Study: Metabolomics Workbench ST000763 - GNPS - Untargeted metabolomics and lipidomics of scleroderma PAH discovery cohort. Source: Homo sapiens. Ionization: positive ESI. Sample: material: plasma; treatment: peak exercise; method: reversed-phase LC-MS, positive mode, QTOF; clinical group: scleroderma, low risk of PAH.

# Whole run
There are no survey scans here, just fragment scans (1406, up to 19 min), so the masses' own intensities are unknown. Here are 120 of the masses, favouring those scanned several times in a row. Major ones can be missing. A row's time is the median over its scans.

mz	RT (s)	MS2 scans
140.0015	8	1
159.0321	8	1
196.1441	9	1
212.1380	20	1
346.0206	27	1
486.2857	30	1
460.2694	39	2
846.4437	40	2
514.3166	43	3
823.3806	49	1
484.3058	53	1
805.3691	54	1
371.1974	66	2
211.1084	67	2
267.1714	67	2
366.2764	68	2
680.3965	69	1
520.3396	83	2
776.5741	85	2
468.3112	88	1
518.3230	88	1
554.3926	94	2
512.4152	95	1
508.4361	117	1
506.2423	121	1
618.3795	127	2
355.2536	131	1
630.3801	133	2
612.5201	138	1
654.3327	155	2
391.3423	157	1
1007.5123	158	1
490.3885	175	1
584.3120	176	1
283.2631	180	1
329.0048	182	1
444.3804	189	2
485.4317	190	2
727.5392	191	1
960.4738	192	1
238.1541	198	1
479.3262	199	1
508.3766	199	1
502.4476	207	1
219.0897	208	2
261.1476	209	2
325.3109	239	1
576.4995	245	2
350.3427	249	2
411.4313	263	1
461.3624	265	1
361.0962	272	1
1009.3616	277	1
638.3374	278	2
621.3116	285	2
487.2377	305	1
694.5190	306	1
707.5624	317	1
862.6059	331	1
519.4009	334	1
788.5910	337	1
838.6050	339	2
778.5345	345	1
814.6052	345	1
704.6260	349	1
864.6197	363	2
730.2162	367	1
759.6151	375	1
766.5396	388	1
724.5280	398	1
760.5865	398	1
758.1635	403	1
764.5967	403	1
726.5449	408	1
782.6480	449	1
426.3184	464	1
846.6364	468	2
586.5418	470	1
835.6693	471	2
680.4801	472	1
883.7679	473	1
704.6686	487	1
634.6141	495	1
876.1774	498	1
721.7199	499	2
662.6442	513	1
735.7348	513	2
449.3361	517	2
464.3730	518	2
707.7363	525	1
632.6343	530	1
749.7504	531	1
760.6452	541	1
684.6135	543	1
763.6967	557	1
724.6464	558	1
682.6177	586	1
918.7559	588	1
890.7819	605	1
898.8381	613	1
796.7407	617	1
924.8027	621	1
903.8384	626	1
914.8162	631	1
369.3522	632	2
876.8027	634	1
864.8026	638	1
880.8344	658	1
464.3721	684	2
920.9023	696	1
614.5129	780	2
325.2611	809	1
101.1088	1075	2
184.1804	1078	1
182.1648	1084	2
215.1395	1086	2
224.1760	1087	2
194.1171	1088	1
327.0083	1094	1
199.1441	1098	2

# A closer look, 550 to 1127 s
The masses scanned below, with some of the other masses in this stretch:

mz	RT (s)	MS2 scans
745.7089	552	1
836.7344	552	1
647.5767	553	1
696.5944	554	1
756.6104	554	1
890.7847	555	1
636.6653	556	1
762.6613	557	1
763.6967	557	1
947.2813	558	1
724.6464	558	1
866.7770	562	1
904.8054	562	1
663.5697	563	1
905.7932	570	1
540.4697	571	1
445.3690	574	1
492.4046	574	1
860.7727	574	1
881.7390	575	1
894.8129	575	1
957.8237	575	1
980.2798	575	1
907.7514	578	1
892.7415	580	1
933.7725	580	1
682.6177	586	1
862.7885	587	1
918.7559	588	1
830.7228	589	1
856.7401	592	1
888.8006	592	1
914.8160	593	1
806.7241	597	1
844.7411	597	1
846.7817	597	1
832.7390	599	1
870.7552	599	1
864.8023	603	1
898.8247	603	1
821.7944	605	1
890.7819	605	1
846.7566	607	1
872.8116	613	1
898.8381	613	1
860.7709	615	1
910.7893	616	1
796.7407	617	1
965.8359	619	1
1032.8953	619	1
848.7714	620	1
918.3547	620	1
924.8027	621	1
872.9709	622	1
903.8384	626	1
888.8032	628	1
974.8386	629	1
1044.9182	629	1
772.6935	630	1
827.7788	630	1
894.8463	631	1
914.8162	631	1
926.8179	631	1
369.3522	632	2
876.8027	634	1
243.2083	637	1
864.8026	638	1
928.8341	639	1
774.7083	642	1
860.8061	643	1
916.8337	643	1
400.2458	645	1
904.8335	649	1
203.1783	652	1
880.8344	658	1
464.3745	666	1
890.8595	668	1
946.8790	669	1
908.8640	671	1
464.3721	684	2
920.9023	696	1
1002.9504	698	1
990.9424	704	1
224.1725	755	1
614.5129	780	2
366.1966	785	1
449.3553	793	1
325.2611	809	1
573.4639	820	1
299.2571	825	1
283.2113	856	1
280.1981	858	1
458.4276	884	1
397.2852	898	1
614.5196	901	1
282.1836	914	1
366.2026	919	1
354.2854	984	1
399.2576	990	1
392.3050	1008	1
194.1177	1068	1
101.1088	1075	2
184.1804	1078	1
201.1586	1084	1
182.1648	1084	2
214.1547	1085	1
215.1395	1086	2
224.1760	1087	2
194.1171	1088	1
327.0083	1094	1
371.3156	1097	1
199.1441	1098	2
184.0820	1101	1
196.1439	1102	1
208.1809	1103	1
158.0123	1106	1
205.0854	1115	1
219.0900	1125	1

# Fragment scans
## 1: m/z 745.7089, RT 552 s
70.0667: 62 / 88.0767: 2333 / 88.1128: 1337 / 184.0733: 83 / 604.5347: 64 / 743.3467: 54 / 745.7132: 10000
Low-mass fragments fit 88.1128 C5H14N+, 88.0767 C4H10NO+. Formula: undetermined. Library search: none.

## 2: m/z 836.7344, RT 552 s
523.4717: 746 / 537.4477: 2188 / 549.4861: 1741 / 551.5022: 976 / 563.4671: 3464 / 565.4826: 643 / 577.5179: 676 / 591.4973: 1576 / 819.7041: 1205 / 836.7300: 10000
Likely formula C51H94O7 ([M+NH4]+, ion C51H98NO7+). Class: Glycerolipids.
Annotated peaks:
  523.4717: C33H63O4+
  549.4861: C35H65O4+
  551.5022: C35H67O4+
  563.4671: C35H63O5+
  565.4826: C35H65O5+
  577.5179: C37H69O4+
  591.4973: C37H67O5+
  819.7041: C51H95O7+ (NH3 lost)
  836.7300: precursor

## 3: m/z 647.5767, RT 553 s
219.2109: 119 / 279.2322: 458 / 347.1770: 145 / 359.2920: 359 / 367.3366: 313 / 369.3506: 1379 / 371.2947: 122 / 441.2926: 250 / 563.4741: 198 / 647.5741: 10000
A weak lead: CE 18:3, C45H74O2, [M+H]+. This scan alone may not settle the call.
Annotated peaks:
  219.2109: C16H27+
  279.2322: C18H31O2+
  367.3366: C27H43+
  369.3506: C27H45+
  371.2947: C25H39O2+
  647.5741: precursor

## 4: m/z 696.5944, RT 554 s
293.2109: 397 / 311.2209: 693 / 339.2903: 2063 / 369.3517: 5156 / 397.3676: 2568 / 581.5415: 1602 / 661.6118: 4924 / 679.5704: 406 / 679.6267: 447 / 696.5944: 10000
Best ion formula, uncertain: C45H78NO4+. Class: Steroids and steroid derivatives.
Annotated peaks:
  293.2109: C18H29O3+
  311.2209: C18H31O4+
  339.2903: C21H39O3+
  369.3517: C27H45+
  397.3676: C25H49O3+
  679.5704: C45H75O4+ (NH3 lost)
  696.5944: precursor

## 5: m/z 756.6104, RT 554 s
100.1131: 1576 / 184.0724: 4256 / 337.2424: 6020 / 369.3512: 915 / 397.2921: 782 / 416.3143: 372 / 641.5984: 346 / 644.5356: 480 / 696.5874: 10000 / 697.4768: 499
Precursor loses C2H4O2 to 696.5874. Low-mass fragments fit 100.1131 C6H14N+. Formula: undetermined. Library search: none.

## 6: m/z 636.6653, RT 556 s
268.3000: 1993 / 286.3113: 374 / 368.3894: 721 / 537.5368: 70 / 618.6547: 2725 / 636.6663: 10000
Tentatively N-[(2S,3R)-3-hydroxyoctadecan-2-yl]tetracosanamide, CCCCCCCCCCCCCCCCCCCCCCCC(=O)NC(C)C(O)CCCCCCCCCCCCCCC or a related isomer (C42H85NO2, [M+H]+).
Annotated peaks:
  268.3000: C18H38N+
  286.3113: C18H40NO+
  368.3894: C24H50NO+
  618.6547: C42H84NO+ (H2O lost)
  636.6663: precursor

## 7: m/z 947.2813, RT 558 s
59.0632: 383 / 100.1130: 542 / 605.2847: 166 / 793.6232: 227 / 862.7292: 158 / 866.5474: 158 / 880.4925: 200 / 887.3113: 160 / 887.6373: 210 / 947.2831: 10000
Low-mass fragments fit 100.1130 C6H14N+. Formula: undetermined. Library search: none.

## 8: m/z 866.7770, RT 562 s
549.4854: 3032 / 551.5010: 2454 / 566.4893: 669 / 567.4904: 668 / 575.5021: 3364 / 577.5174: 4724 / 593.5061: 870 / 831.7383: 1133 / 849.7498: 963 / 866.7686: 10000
Precursor loses NH3 to 849.7498, H2O + NH3 to 831.7383. Formula: undetermined. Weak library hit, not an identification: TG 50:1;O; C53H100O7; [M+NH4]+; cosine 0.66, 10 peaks.

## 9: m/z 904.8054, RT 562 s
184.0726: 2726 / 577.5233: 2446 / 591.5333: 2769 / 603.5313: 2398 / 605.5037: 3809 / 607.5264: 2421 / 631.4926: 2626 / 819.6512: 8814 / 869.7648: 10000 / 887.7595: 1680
Precursor loses H2O + NH3 to 869.7648. Formula: undetermined. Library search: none.

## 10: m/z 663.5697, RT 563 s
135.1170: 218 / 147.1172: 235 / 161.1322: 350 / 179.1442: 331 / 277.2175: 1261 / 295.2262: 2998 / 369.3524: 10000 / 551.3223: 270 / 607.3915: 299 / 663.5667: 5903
Ranked ion formulas (unconfirmed): C45H75O3+ 0.49; C40H75N2O5+ 0.21. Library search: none.

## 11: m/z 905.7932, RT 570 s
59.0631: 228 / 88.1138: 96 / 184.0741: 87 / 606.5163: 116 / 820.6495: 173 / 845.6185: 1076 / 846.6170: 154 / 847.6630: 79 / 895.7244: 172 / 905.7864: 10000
Best ion formula, uncertain: C55H105N2O7+. This ion alone may not settle the call.

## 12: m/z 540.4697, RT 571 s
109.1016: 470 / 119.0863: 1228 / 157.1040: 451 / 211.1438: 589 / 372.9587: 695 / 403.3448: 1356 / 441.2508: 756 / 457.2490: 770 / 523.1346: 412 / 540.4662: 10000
Low-mass fragments fit 119.0863 C9H11+, 109.1016 C8H13+. Formula: undetermined. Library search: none.

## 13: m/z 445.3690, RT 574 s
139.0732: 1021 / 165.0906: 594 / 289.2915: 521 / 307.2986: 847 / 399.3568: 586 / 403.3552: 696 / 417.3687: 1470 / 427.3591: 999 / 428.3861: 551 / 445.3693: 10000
Best ion formula, uncertain: C29H49O3+. This scan alone may not settle the call.

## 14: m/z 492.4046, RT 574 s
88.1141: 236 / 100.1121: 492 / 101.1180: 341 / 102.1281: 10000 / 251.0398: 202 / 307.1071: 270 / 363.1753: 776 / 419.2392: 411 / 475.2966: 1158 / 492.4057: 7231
Low-mass fragments fit 102.1281 C6H16N+. Ranked ion formulas (unconfirmed): C30H54NO4+ 0.33. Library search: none.

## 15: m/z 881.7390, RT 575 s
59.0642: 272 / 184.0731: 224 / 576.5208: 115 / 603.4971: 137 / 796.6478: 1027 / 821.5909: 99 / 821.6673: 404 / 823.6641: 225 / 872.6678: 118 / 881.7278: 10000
Best ion formula, uncertain: C55H97N2O6+. This ion alone may not settle the call.
Annotated peaks:
  576.5208: C33H70NO6+
  603.4971: C38H67O5+
  796.6478: C50H86NO6+ (C5H11N lost)
  821.6673: C53H89O6+ (C2H8N2 lost)
  881.7278: precursor

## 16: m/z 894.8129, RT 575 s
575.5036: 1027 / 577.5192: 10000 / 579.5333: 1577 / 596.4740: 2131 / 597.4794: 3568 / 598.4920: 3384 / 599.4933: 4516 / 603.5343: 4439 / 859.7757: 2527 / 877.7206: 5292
The ion is C55H108NO7+. This scan alone may not settle the call.

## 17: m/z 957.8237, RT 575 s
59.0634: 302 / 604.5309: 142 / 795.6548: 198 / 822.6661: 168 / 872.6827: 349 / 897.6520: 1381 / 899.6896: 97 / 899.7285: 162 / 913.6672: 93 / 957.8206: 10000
The ion is C59H109N2O7+. This ion alone may not settle the call.

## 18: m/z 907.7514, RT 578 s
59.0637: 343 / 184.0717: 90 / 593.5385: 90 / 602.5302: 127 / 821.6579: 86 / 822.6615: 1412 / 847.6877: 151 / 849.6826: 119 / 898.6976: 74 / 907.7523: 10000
Best ion formula, uncertain: C57H99N2O6+. This ion alone may not settle the call.
Annotated peaks:
  602.5302: C42H68NO+
  822.6615: C52H88NO6+ (C5H11N lost)
  907.7523: precursor

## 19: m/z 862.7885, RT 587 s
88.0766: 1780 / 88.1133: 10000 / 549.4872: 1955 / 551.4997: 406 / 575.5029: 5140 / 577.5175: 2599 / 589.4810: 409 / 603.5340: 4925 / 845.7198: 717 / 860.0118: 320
The ion is C54H104NO6+.
Annotated peaks:
  549.4872: C35H65O4+
  575.5029: C37H67O4+
  577.5175: C37H69O4+
  603.5340: C39H71O4+

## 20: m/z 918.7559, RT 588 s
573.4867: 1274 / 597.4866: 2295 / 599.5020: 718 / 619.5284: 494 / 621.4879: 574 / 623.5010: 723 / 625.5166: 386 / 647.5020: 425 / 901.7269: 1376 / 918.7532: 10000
Level 3: TG 56:9 | C59H96O6 | [M+NH4]+.
Annotated peaks:
  573.4867: C37H65O4+
  597.4866: C39H65O4+
  599.5020: C39H67O4+
  619.5284: C39H71O5+
  621.4879: C41H65O4+
  623.5010: C41H67O4+
  625.5166: C41H69O4+
  647.5020: C43H67O4+
  901.7269: C59H97O6+ (NH3 lost)
  918.7532: precursor

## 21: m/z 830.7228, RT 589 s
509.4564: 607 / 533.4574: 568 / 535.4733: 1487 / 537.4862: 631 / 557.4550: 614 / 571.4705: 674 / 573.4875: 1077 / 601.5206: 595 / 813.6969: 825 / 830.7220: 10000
[M+NH4]+ of TG 49:4, C52H92O6 (rule-based lipid annotation).
Annotated peaks:
  509.4564: C32H61O4+
  533.4574: C34H61O4+
  535.4733: C34H63O4+
  537.4862: C34H65O4+
  557.4550: C36H61O4+
  571.4705: C37H63O4+
  573.4875: C37H65O4+
  601.5206: C39H69O4+
  813.6969: C52H93O6+ (NH3 lost)
  830.7220: precursor

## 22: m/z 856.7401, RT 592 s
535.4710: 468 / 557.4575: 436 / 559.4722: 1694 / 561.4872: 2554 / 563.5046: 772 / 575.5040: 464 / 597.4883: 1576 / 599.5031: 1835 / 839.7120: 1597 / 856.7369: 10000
triacylglycerol; TG 51:5; C54H94O6; [M+NH4]+.
Annotated peaks:
  535.4710: C34H63O4+
  557.4575: C36H61O4+
  559.4722: C36H63O4+
  561.4872: C36H65O4+
  563.5046: C36H67O4+
  575.5040: C37H67O4+
  597.4883: C39H65O4+
  599.5031: C39H67O4+
  839.7120: C54H95O6+ (NH3 lost)
  856.7369: precursor

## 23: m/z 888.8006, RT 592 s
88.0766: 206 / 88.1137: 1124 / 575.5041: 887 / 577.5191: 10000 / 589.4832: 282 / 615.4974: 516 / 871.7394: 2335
Likely formula C56H102O6 ([M+NH4]+, ion C56H106NO6+).
Annotated peaks:
  575.5041: C37H67O4+
  577.5191: C37H69O4+

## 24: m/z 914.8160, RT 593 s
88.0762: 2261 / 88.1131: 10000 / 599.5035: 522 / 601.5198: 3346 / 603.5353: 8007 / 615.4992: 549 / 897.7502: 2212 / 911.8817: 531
The ion is C58H108NO6+. Class: Glycerolipids.
Annotated peaks:
  599.5035: C39H67O4+
  601.5198: C39H69O4+
  603.5353: C39H71O4+
  615.4992: C39H67O5+

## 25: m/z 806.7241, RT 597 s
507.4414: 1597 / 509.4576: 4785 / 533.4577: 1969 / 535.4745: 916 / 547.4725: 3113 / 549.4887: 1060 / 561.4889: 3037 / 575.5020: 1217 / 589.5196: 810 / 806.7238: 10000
Level 3: TG 47:2 | C50H92O6 | [M+NH4]+.
Annotated peaks:
  507.4414: C32H59O4+
  509.4576: C32H61O4+
  533.4577: C34H61O4+
  535.4745: C34H63O4+
  547.4725: C35H63O4+
  549.4887: C35H65O4+
  561.4889: C36H65O4+
  575.5020: C37H67O4+
  589.5196: C38H69O4+
  806.7238: precursor

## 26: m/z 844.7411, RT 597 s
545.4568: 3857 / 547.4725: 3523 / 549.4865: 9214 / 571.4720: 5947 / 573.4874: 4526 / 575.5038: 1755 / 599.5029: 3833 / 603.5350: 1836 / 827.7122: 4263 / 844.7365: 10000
triacylglycerol; TG 50:4; C53H94O6; [M+NH4]+.
Annotated peaks:
  545.4568: C35H61O4+
  547.4725: C35H63O4+
  549.4865: C35H65O4+
  571.4720: C37H63O4+
  573.4874: C37H65O4+
  575.5038: C37H67O4+
  599.5029: C39H67O4+
  603.5350: C39H71O4+
  827.7122: C53H95O6+ (NH3 lost)
  844.7365: precursor

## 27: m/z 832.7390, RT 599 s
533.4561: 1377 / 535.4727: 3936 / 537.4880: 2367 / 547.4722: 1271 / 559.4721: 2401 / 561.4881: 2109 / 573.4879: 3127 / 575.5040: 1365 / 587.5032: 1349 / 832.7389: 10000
[M+NH4]+ of TG 49:3, C52H94O6 (rule-based lipid annotation). Sum composition; the individual chains are not resolved.
Annotated peaks:
  533.4561: C34H61O4+
  535.4727: C34H63O4+
  537.4880: C34H65O4+
  547.4722: C35H63O4+
  559.4721: C36H63O4+
  561.4881: C36H65O4+
  573.4879: C37H65O4+
  575.5040: C37H67O4+
  587.5032: C38H67O4+
  832.7389: precursor

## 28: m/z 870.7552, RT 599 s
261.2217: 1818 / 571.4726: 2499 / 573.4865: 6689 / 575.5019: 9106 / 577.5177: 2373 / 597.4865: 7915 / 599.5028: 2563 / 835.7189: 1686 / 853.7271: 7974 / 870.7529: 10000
Level 3: TG 52:5 | C55H96O6 | [M+NH4]+.
Annotated peaks:
  261.2217: C18H29O+
  571.4726: C37H63O4+
  573.4865: C37H65O4+
  575.5019: C37H67O4+
  577.5177: C37H69O4+
  597.4865: C39H65O4+
  599.5028: C39H67O4+
  835.7189: C55H95O5+ (H2O + NH3 lost)
  853.7271: C55H97O6+ (NH3 lost)
  870.7529: precursor

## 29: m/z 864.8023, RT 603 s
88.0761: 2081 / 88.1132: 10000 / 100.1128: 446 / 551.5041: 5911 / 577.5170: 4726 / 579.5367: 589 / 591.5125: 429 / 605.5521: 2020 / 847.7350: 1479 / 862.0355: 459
The ion is C54H106NO6+.
Annotated peaks:
  551.5041: C35H67O4+
  577.5170: C37H69O4+
  579.5367: C37H71O4+
  605.5521: C39H73O4+

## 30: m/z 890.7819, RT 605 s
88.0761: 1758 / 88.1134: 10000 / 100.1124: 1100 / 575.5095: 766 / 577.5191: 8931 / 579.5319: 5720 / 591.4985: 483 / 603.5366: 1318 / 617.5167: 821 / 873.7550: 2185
Best ion formula, uncertain: C55H104NO7+. This spectrum alone may not be enough to confirm it.
Annotated peaks:
  577.5191: C37H69O4+
  579.5319: C37H71O4+
  591.4985: C37H67O5+
  603.5366: C39H71O4+
  617.5167: C39H69O5+
  873.7550: C55H101O7+ (NH3 lost)

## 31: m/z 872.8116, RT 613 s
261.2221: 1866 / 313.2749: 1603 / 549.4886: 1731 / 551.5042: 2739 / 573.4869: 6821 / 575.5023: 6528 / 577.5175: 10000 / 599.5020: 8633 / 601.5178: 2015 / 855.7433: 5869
Best ion formula, uncertain: C56H106NO5+. This ion alone may not settle the call.
Annotated peaks:
  261.2221: C18H29O+
  313.2749: C19H37O3+
  549.4886: C35H65O4+
  551.5042: C35H67O4+
  573.4869: C37H65O4+
  575.5023: C37H67O4+
  577.5175: C37H69O4+
  601.5178: C39H69O4+

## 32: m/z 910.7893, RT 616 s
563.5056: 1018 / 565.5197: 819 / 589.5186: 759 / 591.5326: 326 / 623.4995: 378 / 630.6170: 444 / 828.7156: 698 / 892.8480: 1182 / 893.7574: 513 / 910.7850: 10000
The ion is C58H104NO6+. Class: Glycerolipids.
Annotated peaks:
  563.5056: C36H67O4+
  565.5197: C36H69O4+
  589.5186: C38H69O4+
  591.5326: C38H71O4+
  630.6170: C42H80NO2+
  893.7574: C58H101O6+ (NH3 lost)
  910.7850: precursor

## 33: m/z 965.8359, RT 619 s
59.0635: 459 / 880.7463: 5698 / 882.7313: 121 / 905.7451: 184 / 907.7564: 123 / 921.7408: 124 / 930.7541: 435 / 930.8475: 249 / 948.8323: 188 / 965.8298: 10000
Best ion formula, uncertain: C61H109N2O6+. This ion alone may not settle the call.

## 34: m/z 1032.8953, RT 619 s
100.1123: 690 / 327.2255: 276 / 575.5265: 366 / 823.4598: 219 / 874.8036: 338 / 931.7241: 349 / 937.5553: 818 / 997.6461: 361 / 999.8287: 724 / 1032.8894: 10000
Best ion formula, uncertain: C67H118NO6+.

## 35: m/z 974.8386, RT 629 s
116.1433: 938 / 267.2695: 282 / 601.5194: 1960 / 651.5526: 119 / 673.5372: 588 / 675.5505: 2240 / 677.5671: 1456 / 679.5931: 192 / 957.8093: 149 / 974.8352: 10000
Best ion formula, uncertain: C58H113NNaO8+. This ion alone may not settle the call.
Annotated peaks:
  116.1433: C7H18N+
  267.2695: C18H35O+
  601.5194: C37H70NaO4+
  673.5372: C40H74NaO6+
  675.5505: C40H76NaO6+
  677.5671: C40H78NaO6+
  957.8093: C58H110NaO8+ (NH3 lost)
  974.8352: precursor

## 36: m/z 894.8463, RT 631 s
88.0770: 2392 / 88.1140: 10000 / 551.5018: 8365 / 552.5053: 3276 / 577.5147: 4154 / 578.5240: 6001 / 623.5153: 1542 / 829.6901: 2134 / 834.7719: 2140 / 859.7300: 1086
Best ion formula, uncertain: C56H112NO6+. This scan alone may not settle the call.

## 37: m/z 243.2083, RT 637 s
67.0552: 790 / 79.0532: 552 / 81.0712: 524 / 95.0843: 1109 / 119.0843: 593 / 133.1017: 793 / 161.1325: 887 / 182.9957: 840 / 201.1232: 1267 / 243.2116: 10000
Low-mass fragments fit 67.0552 C5H7+. Formula: undetermined. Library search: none.

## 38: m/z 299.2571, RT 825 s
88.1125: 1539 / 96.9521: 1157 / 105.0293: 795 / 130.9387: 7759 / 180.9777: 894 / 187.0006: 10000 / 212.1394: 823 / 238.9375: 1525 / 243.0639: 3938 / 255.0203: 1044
Low-mass fragments fit 88.1125 C5H14N+. Formula: undetermined. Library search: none.

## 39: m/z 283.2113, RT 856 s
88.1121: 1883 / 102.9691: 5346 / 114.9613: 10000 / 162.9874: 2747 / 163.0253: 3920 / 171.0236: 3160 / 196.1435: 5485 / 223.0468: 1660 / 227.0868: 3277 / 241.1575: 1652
Low-mass fragments fit 88.1121 C5H14N+. Formula: undetermined. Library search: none.

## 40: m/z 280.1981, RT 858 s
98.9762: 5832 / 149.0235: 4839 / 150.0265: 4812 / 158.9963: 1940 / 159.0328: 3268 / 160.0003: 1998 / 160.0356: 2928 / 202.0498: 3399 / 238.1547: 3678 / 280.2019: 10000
Formula: undetermined. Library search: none.

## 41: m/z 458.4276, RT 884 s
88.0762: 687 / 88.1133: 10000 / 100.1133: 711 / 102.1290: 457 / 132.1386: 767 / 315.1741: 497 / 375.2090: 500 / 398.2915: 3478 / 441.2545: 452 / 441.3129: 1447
Low-mass fragments fit 132.1386 C7H18NO+, 88.0762 C4H10NO+. Formula: undetermined. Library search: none.

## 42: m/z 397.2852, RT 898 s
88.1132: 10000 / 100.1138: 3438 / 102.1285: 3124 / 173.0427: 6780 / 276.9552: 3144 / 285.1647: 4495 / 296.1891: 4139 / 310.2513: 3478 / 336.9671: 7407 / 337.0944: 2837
Low-mass fragments fit 102.1285 C6H16N+, 88.1132 C5H14N+. Formula: undetermined. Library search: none.

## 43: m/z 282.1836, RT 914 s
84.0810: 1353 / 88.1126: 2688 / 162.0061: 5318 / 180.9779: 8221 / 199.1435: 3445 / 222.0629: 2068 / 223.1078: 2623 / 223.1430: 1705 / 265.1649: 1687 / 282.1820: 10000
Low-mass fragments fit 88.1126 C5H14N+, 84.0810 C5H10N+. Possible markers: 84.0810 (lysine or pipecolate immonium). Formula: undetermined. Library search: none.

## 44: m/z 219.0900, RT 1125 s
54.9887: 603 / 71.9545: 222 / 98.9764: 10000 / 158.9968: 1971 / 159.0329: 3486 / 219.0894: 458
Likely metal adduct ion.

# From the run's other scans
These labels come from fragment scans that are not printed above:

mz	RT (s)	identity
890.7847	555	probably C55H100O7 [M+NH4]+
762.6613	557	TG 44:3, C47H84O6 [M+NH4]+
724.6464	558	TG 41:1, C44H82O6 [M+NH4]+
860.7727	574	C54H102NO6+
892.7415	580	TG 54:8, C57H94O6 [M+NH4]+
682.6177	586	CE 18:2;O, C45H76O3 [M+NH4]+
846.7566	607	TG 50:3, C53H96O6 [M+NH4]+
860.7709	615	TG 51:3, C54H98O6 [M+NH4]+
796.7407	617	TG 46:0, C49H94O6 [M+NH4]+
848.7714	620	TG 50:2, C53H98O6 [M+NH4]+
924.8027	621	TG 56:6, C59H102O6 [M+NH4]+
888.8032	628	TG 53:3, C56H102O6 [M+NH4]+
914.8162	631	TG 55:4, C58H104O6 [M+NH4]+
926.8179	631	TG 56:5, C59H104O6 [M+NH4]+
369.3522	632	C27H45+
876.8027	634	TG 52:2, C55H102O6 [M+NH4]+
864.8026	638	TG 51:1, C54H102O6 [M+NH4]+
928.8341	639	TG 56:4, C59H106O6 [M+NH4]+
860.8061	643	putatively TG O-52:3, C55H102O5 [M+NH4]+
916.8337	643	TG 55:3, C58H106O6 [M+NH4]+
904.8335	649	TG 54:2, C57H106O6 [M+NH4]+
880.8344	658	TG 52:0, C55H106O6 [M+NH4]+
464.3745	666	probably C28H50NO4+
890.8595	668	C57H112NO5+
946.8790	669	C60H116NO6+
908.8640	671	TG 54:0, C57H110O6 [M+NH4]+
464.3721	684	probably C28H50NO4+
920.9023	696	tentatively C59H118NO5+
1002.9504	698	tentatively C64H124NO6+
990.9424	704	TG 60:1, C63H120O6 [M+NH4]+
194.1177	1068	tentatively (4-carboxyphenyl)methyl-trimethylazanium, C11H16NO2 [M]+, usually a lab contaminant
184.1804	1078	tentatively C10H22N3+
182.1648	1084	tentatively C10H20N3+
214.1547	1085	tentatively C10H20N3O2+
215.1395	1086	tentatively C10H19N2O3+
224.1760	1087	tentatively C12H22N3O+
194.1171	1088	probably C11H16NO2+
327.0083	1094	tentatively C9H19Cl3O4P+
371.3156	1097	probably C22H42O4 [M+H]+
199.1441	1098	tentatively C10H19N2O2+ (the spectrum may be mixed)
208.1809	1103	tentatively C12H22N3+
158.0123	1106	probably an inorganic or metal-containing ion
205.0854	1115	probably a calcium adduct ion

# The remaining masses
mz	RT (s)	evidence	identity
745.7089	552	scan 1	unassigned
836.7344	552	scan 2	probably C51H94O7 [M+NH4]+
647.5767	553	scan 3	tentatively CE 18:3, C45H74O2 [M+H]+
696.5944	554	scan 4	tentatively C45H78NO4+
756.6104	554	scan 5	unassigned
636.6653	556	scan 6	tentatively N-[(2S,3R)-3-hydroxyoctadecan-2-yl]tetracosanamide or an isomer, C42H85NO2 [M+H]+
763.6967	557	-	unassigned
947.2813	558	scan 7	unassigned
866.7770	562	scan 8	unassigned
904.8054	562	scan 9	unassigned
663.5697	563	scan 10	unassigned
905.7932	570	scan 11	tentatively C55H105N2O7+
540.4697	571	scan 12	unassigned
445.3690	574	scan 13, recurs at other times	tentatively C29H49O3+ (perhaps background, or a peak's tail)
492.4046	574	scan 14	unassigned
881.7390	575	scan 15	tentatively C55H97N2O6+
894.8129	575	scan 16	probably C55H108NO7+
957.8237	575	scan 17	probably C59H109N2O7+
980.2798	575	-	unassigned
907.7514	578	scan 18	tentatively C57H99N2O6+
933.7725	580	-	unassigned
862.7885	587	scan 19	C54H104NO6+
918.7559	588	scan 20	TG 56:9, C59H96O6 [M+NH4]+
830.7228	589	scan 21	TG 49:4, C52H92O6 [M+NH4]+
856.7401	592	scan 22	TG 51:5, C54H94O6 [M+NH4]+
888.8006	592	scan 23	probably C56H102O6 [M+NH4]+
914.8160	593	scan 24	C58H108NO6+
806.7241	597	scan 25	TG 47:2, C50H92O6 [M+NH4]+
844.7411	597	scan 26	TG 50:4, C53H94O6 [M+NH4]+
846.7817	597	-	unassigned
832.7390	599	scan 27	TG 49:3, C52H94O6 [M+NH4]+
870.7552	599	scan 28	TG 52:5, C55H96O6 [M+NH4]+
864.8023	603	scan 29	C54H106NO6+
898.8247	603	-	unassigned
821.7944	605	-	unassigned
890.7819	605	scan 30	tentatively C55H104NO7+
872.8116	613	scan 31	tentatively C56H106NO5+
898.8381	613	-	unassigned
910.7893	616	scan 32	C58H104NO6+
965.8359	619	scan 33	tentatively C61H109N2O6+
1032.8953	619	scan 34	tentatively C67H118NO6+
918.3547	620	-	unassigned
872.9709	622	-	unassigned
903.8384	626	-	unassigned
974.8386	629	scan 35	tentatively C58H113NNaO8+
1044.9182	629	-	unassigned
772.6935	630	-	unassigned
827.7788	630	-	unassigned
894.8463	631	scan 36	tentatively C56H112NO6+
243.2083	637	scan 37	unassigned
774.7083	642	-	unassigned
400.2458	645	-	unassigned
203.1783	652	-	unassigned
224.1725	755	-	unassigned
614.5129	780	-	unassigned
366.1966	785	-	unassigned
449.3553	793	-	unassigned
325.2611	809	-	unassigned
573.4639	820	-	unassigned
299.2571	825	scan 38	unassigned
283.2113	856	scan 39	unassigned
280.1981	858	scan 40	unassigned
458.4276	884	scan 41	unassigned
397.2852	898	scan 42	unassigned
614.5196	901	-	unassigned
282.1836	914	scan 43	unassigned
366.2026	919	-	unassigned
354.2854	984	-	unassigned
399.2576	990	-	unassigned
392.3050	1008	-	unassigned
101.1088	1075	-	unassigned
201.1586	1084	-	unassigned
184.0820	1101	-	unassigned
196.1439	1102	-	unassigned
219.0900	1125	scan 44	probably a metal adduct ion